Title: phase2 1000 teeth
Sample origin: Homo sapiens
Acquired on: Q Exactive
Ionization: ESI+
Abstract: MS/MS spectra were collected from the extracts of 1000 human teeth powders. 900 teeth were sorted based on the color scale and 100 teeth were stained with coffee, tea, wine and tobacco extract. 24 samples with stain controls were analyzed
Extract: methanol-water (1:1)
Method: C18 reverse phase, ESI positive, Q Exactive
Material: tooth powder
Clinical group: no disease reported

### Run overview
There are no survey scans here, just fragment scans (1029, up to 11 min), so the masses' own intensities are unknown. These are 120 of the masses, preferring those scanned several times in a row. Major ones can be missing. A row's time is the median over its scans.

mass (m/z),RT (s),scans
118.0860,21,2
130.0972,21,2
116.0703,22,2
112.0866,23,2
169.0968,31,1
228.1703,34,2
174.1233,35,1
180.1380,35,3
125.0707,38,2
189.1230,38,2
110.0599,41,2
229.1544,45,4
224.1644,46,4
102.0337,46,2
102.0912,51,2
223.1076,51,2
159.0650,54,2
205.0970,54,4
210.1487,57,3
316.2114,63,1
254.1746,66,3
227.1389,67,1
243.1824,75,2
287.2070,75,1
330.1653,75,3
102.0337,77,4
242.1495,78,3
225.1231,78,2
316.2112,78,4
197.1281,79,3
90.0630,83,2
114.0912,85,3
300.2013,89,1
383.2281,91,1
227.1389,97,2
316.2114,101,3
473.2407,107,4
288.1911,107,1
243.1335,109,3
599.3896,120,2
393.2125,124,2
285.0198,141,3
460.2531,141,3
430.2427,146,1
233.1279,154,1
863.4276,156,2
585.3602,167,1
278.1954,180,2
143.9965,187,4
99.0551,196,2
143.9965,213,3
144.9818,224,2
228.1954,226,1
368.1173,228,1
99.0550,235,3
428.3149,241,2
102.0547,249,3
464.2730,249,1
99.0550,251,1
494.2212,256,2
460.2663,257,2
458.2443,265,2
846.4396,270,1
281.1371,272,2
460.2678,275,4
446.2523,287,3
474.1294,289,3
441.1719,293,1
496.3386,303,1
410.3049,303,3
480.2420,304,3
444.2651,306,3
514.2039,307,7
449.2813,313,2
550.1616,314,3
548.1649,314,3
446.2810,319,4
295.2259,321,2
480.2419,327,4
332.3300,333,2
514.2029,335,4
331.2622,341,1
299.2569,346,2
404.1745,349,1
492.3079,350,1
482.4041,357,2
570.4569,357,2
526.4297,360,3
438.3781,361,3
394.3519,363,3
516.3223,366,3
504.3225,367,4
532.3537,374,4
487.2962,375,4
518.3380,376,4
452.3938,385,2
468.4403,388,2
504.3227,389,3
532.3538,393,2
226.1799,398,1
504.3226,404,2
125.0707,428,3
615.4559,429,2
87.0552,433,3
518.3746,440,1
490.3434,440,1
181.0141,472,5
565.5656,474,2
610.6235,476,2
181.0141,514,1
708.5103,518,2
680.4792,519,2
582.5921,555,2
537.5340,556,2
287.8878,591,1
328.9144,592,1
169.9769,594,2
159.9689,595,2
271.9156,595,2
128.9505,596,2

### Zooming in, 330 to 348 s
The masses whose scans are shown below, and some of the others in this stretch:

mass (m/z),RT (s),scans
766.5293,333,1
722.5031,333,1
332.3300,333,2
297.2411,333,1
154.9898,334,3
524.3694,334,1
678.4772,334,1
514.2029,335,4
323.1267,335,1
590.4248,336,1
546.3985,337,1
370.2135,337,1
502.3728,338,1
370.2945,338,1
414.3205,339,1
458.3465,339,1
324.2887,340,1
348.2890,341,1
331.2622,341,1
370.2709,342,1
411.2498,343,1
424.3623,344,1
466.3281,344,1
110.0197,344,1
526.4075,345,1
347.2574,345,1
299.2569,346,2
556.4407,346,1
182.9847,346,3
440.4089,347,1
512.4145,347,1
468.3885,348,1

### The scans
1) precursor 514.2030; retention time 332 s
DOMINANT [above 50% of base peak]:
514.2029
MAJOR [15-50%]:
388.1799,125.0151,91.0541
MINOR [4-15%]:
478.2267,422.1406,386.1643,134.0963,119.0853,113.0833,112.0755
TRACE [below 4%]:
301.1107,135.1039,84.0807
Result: Tentative composition C25H33NNaO9+. This ion alone may not settle the call.

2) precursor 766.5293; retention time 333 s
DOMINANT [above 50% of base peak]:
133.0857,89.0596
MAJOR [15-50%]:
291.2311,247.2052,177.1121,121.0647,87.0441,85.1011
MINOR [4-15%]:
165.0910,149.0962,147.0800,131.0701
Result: Tentatively CCCCCCCCCc1ccc(OCCOCCOCCOCCOCCOCCOCCOCCOCCOCCOCCOCCO)cc1 or a related isomer (C39H72O13, [M+NH4]+).
Ranked candidates for C39H72O13 [M+NH4]+: 0.33 CCCCCCCCCc1ccc(OCCOCCOCCOCCOCCOCCOCCOCCOCCOCCOCCOCCO)cc1 | 0.04 CCCCCCC(C)(C)c1ccc(OCCOCCOCCOCCOCCOCCOCCOCCOCCOCCOCCOCCO)cc1 | 0.63 none of these
Peaks: 291.2311 = C19H31O2+ | 247.2052 = C17H27O+ | 177.1121 = C8H17O4+ | 165.0910 = C10H13O2+ | 149.0962 = C10H13O+ | 147.0800 = C10H11O+ | 133.0857 = C6H13O3+ | 131.0701 = C6H11O3+ | 121.0647 = C8H9O+ | 89.0596 = C4H9O2+ | 87.0441 = C4H7O2+ | 85.1011 = C6H13+

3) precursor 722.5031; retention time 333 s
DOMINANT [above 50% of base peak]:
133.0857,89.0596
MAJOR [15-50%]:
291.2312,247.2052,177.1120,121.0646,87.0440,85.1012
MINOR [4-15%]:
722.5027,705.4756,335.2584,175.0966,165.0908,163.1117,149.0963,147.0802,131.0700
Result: Tentatively CCCCCCCCCc1ccc(OCCOCCOCCOCCOCCOCCOCCOCCOCCOCCOCCO)cc1 or a related isomer (C37H68O12, [M+NH4]+). Class: Phenol ethers.
Ranked candidates for C37H68O12 [M+NH4]+: 0.37 CCCCCCCCCc1ccc(OCCOCCOCCOCCOCCOCCOCCOCCOCCOCCOCCO)cc1 | 0.11 CCCCCCC(C)(C)c1ccc(OCCOCCOCCOCCOCCOCCOCCOCCOCCOCCOCCO)cc1 | 0.06 CCC(C)CCC(CC)c1ccc(OCCOCCOCCOCCOCCOCCOCCOCCOCCOCCOCCO)cc1 | 0.46 none of these
Peaks: 722.5027 = C37H72NO12+ precursor | 705.4756 = C37H69O12+ | 335.2584 = C21H35O3+ | 291.2312 = C19H31O2+ | 247.2052 = C17H27O+ | 177.1120 = C8H17O4+ | 175.0966 = C8H15O4+ | 165.0908 = C10H13O2+ | 163.1117 = C11H15O+ | 149.0963 = C10H13O+ | 147.0802 = C10H11O+ | 133.0857 = C6H13O3+ | 131.0700 = C6H11O3+ | 121.0646 = C8H9O+ | 89.0596 = C4H9O2+ | 87.0440 = C4H7O2+ | 85.1012 = C6H13+

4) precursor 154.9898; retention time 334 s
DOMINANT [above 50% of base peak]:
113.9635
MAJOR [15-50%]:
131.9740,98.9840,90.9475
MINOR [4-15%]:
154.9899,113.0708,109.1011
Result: Reads as inorganic or metal-containing ion.

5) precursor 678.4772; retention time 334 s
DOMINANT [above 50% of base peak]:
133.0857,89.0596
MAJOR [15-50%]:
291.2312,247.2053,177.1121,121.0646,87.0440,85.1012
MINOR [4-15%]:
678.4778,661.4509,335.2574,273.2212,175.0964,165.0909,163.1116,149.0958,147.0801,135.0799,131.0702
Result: Tentatively CCCCCCCCCc1ccc(OCCOCCOCCOCCOCCOCCOCCOCCOCCOCCO)cc1 or a related isomer (C35H64O11, [M+NH4]+).
Ranked candidates for C35H64O11 [M+NH4]+: 0.18 CCCCCCCCCc1ccc(OCCOCCOCCOCCOCCOCCOCCOCCOCCOCCO)cc1 | 0.14 CCCCCCC(C)(C)c1ccc(OCCOCCOCCOCCOCCOCCOCCOCCOCCOCCO)cc1 | 0.06 CC(C)CC(C)CC(C)c1ccc(OCCOCCOCCOCCOCCOCCOCCOCCOCCOCCO)cc1 | 0.62 none of these
Peaks: 678.4778 = C35H68NO11+ precursor | 661.4509 = C35H65O11+ | 335.2574 = C21H35O3+ | 291.2312 = C19H31O2+ | 273.2212 = C19H29O+ | 247.2053 = C17H27O+ | 177.1121 = C8H17O4+ | 175.0964 = C8H15O4+ | 165.0909 = C10H13O2+ | 163.1116 = C11H15O+ | 149.0958 = C10H13O+ | 147.0801 = C10H11O+ | 135.0799 = C9H11O+ | 133.0857 = C6H13O3+ | 131.0702 = C6H11O3+ | 121.0646 = C8H9O+ | 89.0596 = C4H9O2+ | 87.0440 = C4H7O2+ | 85.1012 = C6H13+

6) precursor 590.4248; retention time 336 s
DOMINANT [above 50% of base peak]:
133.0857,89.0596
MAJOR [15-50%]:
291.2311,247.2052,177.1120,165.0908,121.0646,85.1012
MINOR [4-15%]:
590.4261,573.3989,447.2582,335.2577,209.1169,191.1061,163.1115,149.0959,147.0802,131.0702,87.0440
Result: Tentatively CCCCCCCCCc1ccc(OCCOCCOCCOCCOCCOCCOCCOCCO)cc1 or a related isomer (C31H56O9, [M+NH4]+). Class: Phenol ethers.
Ranked candidates for C31H56O9 [M+NH4]+: 0.30 CCCCCCCCCc1ccc(OCCOCCOCCOCCOCCOCCOCCOCCO)cc1 | 0.20 CCCCCCC(C)(C)c1ccc(OCCOCCOCCOCCOCCOCCOCCOCCO)cc1 | 0.50 none of these
Peaks: 590.4261 = C31H60NO9+ precursor | 573.3989 = C31H57O9+ | 447.2582 = C22H39O9+ | 291.2311 = C19H31O2+ | 247.2052 = C17H27O+ | 209.1169 = C12H17O3+ | 191.1061 = C12H15O2+ | 165.0908 = C10H13O2+ | 163.1115 = C11H15O+ | 149.0959 = C10H13O+ | 147.0802 = C10H11O+ | 131.0702 = C6H11O3+ | 121.0646 = C8H9O+ | 87.0440 = C4H7O2+ | 85.1012 = C6H13+

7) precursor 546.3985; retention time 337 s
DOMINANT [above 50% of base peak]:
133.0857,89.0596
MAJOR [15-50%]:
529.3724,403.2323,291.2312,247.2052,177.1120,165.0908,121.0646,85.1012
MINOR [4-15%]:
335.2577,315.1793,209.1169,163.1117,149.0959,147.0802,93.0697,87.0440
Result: Tentatively CCCCCCCCCc1ccc(OCCOCCOCCOCCOCCOCCOCCO)cc1 or a related isomer (C29H52O8, [M+NH4]+). Class: Benzene and substituted derivatives.
Ranked candidates for C29H52O8 [M+NH4]+: 0.22 CCCCCCCCCc1ccc(OCCOCCOCCOCCOCCOCCOCCO)cc1 | 0.18 CCCCCCC(C)(C)c1ccc(OCCOCCOCCOCCOCCOCCOCCO)cc1 | 0.60 none of these
Peaks: 529.3724 = C29H53O8+ | 403.2323 = C20H35O8+ | 315.1793 = C16H27O6+ | 291.2312 = C19H31O2+ | 247.2052 = C17H27O+ | 209.1169 = C12H17O3+ | 165.0908 = C10H13O2+ | 163.1117 = C11H15O+ | 149.0959 = C10H13O+ | 147.0802 = C10H11O+ | 121.0646 = C8H9O+ | 93.0697 = C7H9+ | 87.0440 = C4H7O2+ | 85.1012 = C6H13+

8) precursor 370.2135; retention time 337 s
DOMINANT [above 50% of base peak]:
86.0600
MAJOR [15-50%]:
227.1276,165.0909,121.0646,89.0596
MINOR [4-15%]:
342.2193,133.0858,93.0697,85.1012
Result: Ranked ion formulas (unconfirmed): C19H33NO4P+ 0.36. Low-mass fragments fit 133.0858 C6H13O3+, 121.0646 C8H9O+, 89.0596 C4H9O2+, 86.0600 C4H8NO+, 85.1012 C6H13+.

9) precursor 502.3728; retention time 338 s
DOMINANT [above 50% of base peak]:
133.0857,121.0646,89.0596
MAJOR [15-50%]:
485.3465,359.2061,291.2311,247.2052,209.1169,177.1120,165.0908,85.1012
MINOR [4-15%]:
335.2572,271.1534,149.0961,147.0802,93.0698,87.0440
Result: Ion C27H52NO7+, likely [M+NH4]+ of C27H48O7; structure open. Class: Benzene and substituted derivatives.
Ranked candidates for C27H48O7 [M+NH4]+: 0.21 CCCCCCC(C)(C)c1ccc(OCCOCCOCCOCCOCCOCCO)cc1 | 0.14 CCCCCCCCCc1ccc(OCCOCCOCCOCCOCCOCCO)cc1 | 0.65 none of these
Peaks: 485.3465 = C27H49O7+ | 359.2061 = C18H31O7+ | 271.1534 = C14H23O5+ | 247.2052 = C17H27O+ | 209.1169 = C12H17O3+ | 165.0908 = C10H13O2+ | 149.0961 = C10H13O+ | 147.0802 = C10H11O+ | 121.0646 = C8H9O+ | 93.0698 = C7H9+ | 87.0440 = C4H7O2+ | 85.1012 = C6H13+

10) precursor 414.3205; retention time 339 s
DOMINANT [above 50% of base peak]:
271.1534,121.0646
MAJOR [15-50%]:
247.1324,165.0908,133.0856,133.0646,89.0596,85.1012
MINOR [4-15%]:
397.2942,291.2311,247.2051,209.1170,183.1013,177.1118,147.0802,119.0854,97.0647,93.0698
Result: Ion C23H44NO5+, likely [M+NH4]+ of C23H40O5; structure open.
Peaks: 397.2942 = C23H41O5+ | 271.1534 = C14H23O5+ | 209.1170 = C12H17O3+ | 183.1013 = C10H15O3+ | 165.0908 = C10H13O2+ | 147.0802 = C10H11O+ | 133.0646 = C9H9O+ | 121.0646 = C8H9O+ | 119.0854 = C9H11+ | 97.0647 = C6H9O+ | 93.0698 = C7H9+ | 85.1012 = C6H13+

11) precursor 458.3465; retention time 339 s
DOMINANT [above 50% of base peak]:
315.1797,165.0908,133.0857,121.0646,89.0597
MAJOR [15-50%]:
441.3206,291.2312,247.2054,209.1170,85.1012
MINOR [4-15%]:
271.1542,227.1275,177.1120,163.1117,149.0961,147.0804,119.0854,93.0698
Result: Ion C25H48NO6+, likely [M+NH4]+ of C25H44O6; structure open. Class: Benzene and substituted derivatives.
Ranked candidates for C25H44O6 [M+NH4]+: 0.28 CCCCCCC(C)(C)c1ccc(OCCOCCOCCOCCOCCO)cc1 | 0.14 CCCCCCCCCc1ccc(OCCOCCOCCOCCOCCO)cc1 | 0.58 none of these
Peaks: 441.3206 = C25H45O6+ | 315.1797 = C16H27O6+ | 271.1542 = C14H23O5+ | 247.2054 = C17H27O+ | 227.1275 = C12H19O4+ | 209.1170 = C12H17O3+ | 165.0908 = C10H13O2+ | 163.1117 = C11H15O+ | 149.0961 = C10H13O+ | 147.0804 = C10H11O+ | 121.0646 = C8H9O+ | 119.0854 = C9H11+ | 93.0698 = C7H9+ | 85.1012 = C6H13+

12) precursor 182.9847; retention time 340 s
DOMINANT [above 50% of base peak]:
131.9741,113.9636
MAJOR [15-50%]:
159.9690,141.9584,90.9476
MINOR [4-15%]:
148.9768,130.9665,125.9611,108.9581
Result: Probably not a sample metabolite as such: iron adduct ion, FeC5H7N2O2+.

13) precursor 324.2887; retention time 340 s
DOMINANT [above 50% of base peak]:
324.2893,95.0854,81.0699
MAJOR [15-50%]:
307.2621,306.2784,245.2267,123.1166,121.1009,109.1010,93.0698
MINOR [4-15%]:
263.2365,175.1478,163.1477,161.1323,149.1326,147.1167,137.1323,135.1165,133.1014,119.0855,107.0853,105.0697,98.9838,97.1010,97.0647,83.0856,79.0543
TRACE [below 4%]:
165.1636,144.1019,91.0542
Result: Ion C20H38NO2+, likely [M+H]+ of C20H37NO2; structure open.
Peaks: 324.2893 = C20H38NO2+ precursor | 307.2621 = C20H35O2+ | 306.2784 = C20H36NO+ | 263.2365 = C18H31O+ | 245.2267 = C18H29+ | 175.1478 = C13H19+ | 165.1636 = C12H21+ | 163.1477 = C12H19+ | 161.1323 = C12H17+ | 149.1326 = C11H17+ | 147.1167 = C11H15+ | 144.1019 = C7H14NO2+ | 137.1323 = C10H17+ | 135.1165 = C10H15+ | 133.1014 = C10H13+ | 123.1166 = C9H15+ | 121.1009 = C9H13+ | 119.0855 = C9H11+ | 109.1010 = C8H13+ | 107.0853 = C8H11+ | 105.0697 = C8H9+ | 97.1010 = C7H13+ | 97.0647 = C6H9O+ | 95.0854 = C7H11+ | 93.0698 = C7H9+ | 91.0542 = C7H7+ | 83.0856 = C6H11+ | 81.0699 = C6H9+ | 79.0543 = C6H7+

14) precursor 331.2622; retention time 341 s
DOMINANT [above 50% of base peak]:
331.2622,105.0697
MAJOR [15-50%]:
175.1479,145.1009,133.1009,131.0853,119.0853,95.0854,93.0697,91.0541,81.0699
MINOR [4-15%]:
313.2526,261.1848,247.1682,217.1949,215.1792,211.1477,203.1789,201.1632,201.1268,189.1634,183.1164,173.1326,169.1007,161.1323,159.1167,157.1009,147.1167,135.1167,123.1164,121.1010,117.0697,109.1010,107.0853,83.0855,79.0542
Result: Ion C22H35O2+, likely [M+H]+ of C22H34O2; structure open. Class: Fatty Acyls.
Peaks: 331.2622 = C22H35O2+ precursor | 313.2526 = C22H33O+ | 261.1848 = C17H25O2+ | 247.1682 = C16H23O2+ | 217.1949 = C16H25+ | 215.1792 = C16H23+ | 203.1789 = C15H23+ | 201.1632 = C15H21+ | 201.1268 = C14H17O+ | 189.1634 = C14H21+ | 175.1479 = C13H19+ | 173.1326 = C13H17+ | 169.1007 = C13H13+ | 161.1323 = C12H17+ | 159.1167 = C12H15+ | 157.1009 = C12H13+ | 147.1167 = C11H15+ | 145.1009 = C11H13+ | 135.1167 = C10H15+ | 133.1009 = C10H13+ | 131.0853 = C10H11+ | 123.1164 = C9H15+ | 121.1010 = C9H13+ | 119.0853 = C9H11+ | 117.0697 = C9H9+ | 109.1010 = C8H13+ | 107.0853 = C8H11+ | 105.0697 = C8H9+ | 95.0854 = C7H11+ | 93.0697 = C7H9+ | 91.0541 = C7H7+ | 83.0855 = C6H11+ | 81.0699 = C6H9+ | 79.0542 = C6H7+

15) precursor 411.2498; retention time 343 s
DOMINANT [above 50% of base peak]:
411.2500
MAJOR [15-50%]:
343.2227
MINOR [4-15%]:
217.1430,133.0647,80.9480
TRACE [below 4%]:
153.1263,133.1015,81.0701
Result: Ranked ion formulas (unconfirmed): C19H40O7P+ 0.54; C24H36NaO4+ 0.15. Top candidate: [M+H]+ of C19H39O7P. If C19H40O7P+: assigned product ions: 343.2227 C15H36O6P+, 217.1430 C11H21O4+, 153.1263 C10H17O+, 133.1015 C10H13+, 133.0647 C9H9O+, 81.0701 C6H9+.

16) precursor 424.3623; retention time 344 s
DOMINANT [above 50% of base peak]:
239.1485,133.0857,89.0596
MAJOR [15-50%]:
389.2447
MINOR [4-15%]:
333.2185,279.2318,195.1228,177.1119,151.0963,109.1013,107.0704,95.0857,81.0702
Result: [M+NH4]+ of C22H46O6; probably Laureth-5, CCCCCCCCCCCCOCCOCCOCCOCCOCCO or a near isomer. Class: Organooxygen compounds.
Peaks: 239.1485 = C10H23O6+ | 195.1228 = C8H19O5+ | 151.0963 = C6H15O4+ | 109.1013 = C8H13+ | 107.0704 = C4H11O3+ | 95.0857 = C7H11+ | 81.0702 = C6H9+

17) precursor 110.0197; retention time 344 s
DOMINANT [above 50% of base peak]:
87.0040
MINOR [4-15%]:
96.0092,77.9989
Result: Reads as inorganic or metal-containing ion. This scan alone may not settle the call.

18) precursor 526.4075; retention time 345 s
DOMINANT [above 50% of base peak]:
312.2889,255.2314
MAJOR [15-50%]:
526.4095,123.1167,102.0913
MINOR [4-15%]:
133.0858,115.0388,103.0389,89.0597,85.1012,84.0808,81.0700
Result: Ranked ion formulas (unconfirmed): C30H56NO6+ 0.66. If C30H56NO6+: peaks explained: 312.2889 C19H38NO2+, 255.2314 C16H31O2+, 123.1167 C9H15+, 115.0388 C5H7O3+, 103.0389 C4H7O3+, 85.1012 C6H13+, 81.0700 C6H9+.

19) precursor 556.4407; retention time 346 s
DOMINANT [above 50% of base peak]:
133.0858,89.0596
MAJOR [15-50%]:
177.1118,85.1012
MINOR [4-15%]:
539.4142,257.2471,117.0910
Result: Tentatively Octaethylene glycol monododecyl ether, CCCCCCCCCCCCOCCOCCOCCOCCOCCOCCOCCOCCO or a related isomer (C28H58O9, [M+NH4]+). Class: Organooxygen compounds.
Peaks: 539.4142 = C28H59O9+ | 257.2471 = C16H33O2+ | 177.1118 = C8H17O4+ | 133.0858 = C6H13O3+ | 117.0910 = C6H13O2+ | 89.0596 = C4H9O2+ | 85.1012 = C6H13+

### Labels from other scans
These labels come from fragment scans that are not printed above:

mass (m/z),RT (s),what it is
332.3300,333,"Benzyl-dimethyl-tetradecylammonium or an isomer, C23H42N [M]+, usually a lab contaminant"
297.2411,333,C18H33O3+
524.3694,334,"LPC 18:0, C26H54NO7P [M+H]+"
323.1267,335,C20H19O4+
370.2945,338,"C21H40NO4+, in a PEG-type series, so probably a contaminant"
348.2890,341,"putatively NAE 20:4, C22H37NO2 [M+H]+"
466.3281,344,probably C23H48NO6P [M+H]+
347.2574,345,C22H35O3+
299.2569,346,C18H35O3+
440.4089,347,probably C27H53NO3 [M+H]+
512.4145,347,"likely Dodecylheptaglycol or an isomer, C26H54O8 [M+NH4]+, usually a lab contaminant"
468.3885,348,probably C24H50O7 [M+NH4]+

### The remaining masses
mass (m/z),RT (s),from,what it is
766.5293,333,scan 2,"tentatively CCCCCCCCCc1ccc(OCCOCCOCCOCCOCCOCCOCCOCCOCCOCCOCCOCCO)cc1 or an isomer, C39H72O13 [M+NH4]+, usually a lab contaminant"
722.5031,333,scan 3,"tentatively CCCCCCCCCc1ccc(OCCOCCOCCOCCOCCOCCOCCOCCOCCOCCOCCO)cc1 or an isomer, C37H68O12 [M+NH4]+, usually a lab contaminant"
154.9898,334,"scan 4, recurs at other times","probably an inorganic or metal-containing ion (perhaps background, or a peak's tail)"
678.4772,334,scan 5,"tentatively CCCCCCCCCc1ccc(OCCOCCOCCOCCOCCOCCOCCOCCOCCOCCO)cc1 or an isomer, C35H64O11 [M+NH4]+, usually a lab contaminant"
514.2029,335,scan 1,tentatively C25H33NNaO9+
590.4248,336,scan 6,"tentatively CCCCCCCCCc1ccc(OCCOCCOCCOCCOCCOCCOCCOCCO)cc1 or an isomer, C31H56O9 [M+NH4]+, usually a lab contaminant"
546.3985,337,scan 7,"tentatively CCCCCCCCCc1ccc(OCCOCCOCCOCCOCCOCCOCCO)cc1 or an isomer, C29H52O8 [M+NH4]+, usually a lab contaminant"
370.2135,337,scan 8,not assigned
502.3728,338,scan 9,"probably C27H48O7 [M+NH4]+, in a PEG-type series, so probably a contaminant"
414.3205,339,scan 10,"probably C23H40O5 [M+NH4]+, in a PEG-type series, so probably a contaminant"
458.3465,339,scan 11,"probably C25H44O6 [M+NH4]+, in a PEG-type series, so probably a contaminant"
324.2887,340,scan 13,probably C20H37NO2 [M+H]+
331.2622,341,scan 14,probably C22H34O2 [M+H]+
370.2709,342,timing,probably [M+Na]+ of the molecule that gives 348.2890 (putatively NAE 20:4)
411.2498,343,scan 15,not assigned
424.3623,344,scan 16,"likely Laureth-5 or an isomer, C22H46O6 [M+NH4]+, usually a lab contaminant"
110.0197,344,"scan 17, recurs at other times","probably an inorganic or metal-containing ion (perhaps background, or a peak's tail)"
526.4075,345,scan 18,not assigned
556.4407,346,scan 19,"tentatively Octaethylene glycol monododecyl ether or an isomer, C28H58O9 [M+NH4]+, usually a lab contaminant"
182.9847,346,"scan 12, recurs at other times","probably an iron adduct ion (perhaps background, or a peak's tail)"

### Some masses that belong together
- At 341 s, 2 masses probably come from one molecule, putatively NAE 20:4 (C22H37NO2): 348.2890 [M+H]+ and 370.2709 [M+Na]+.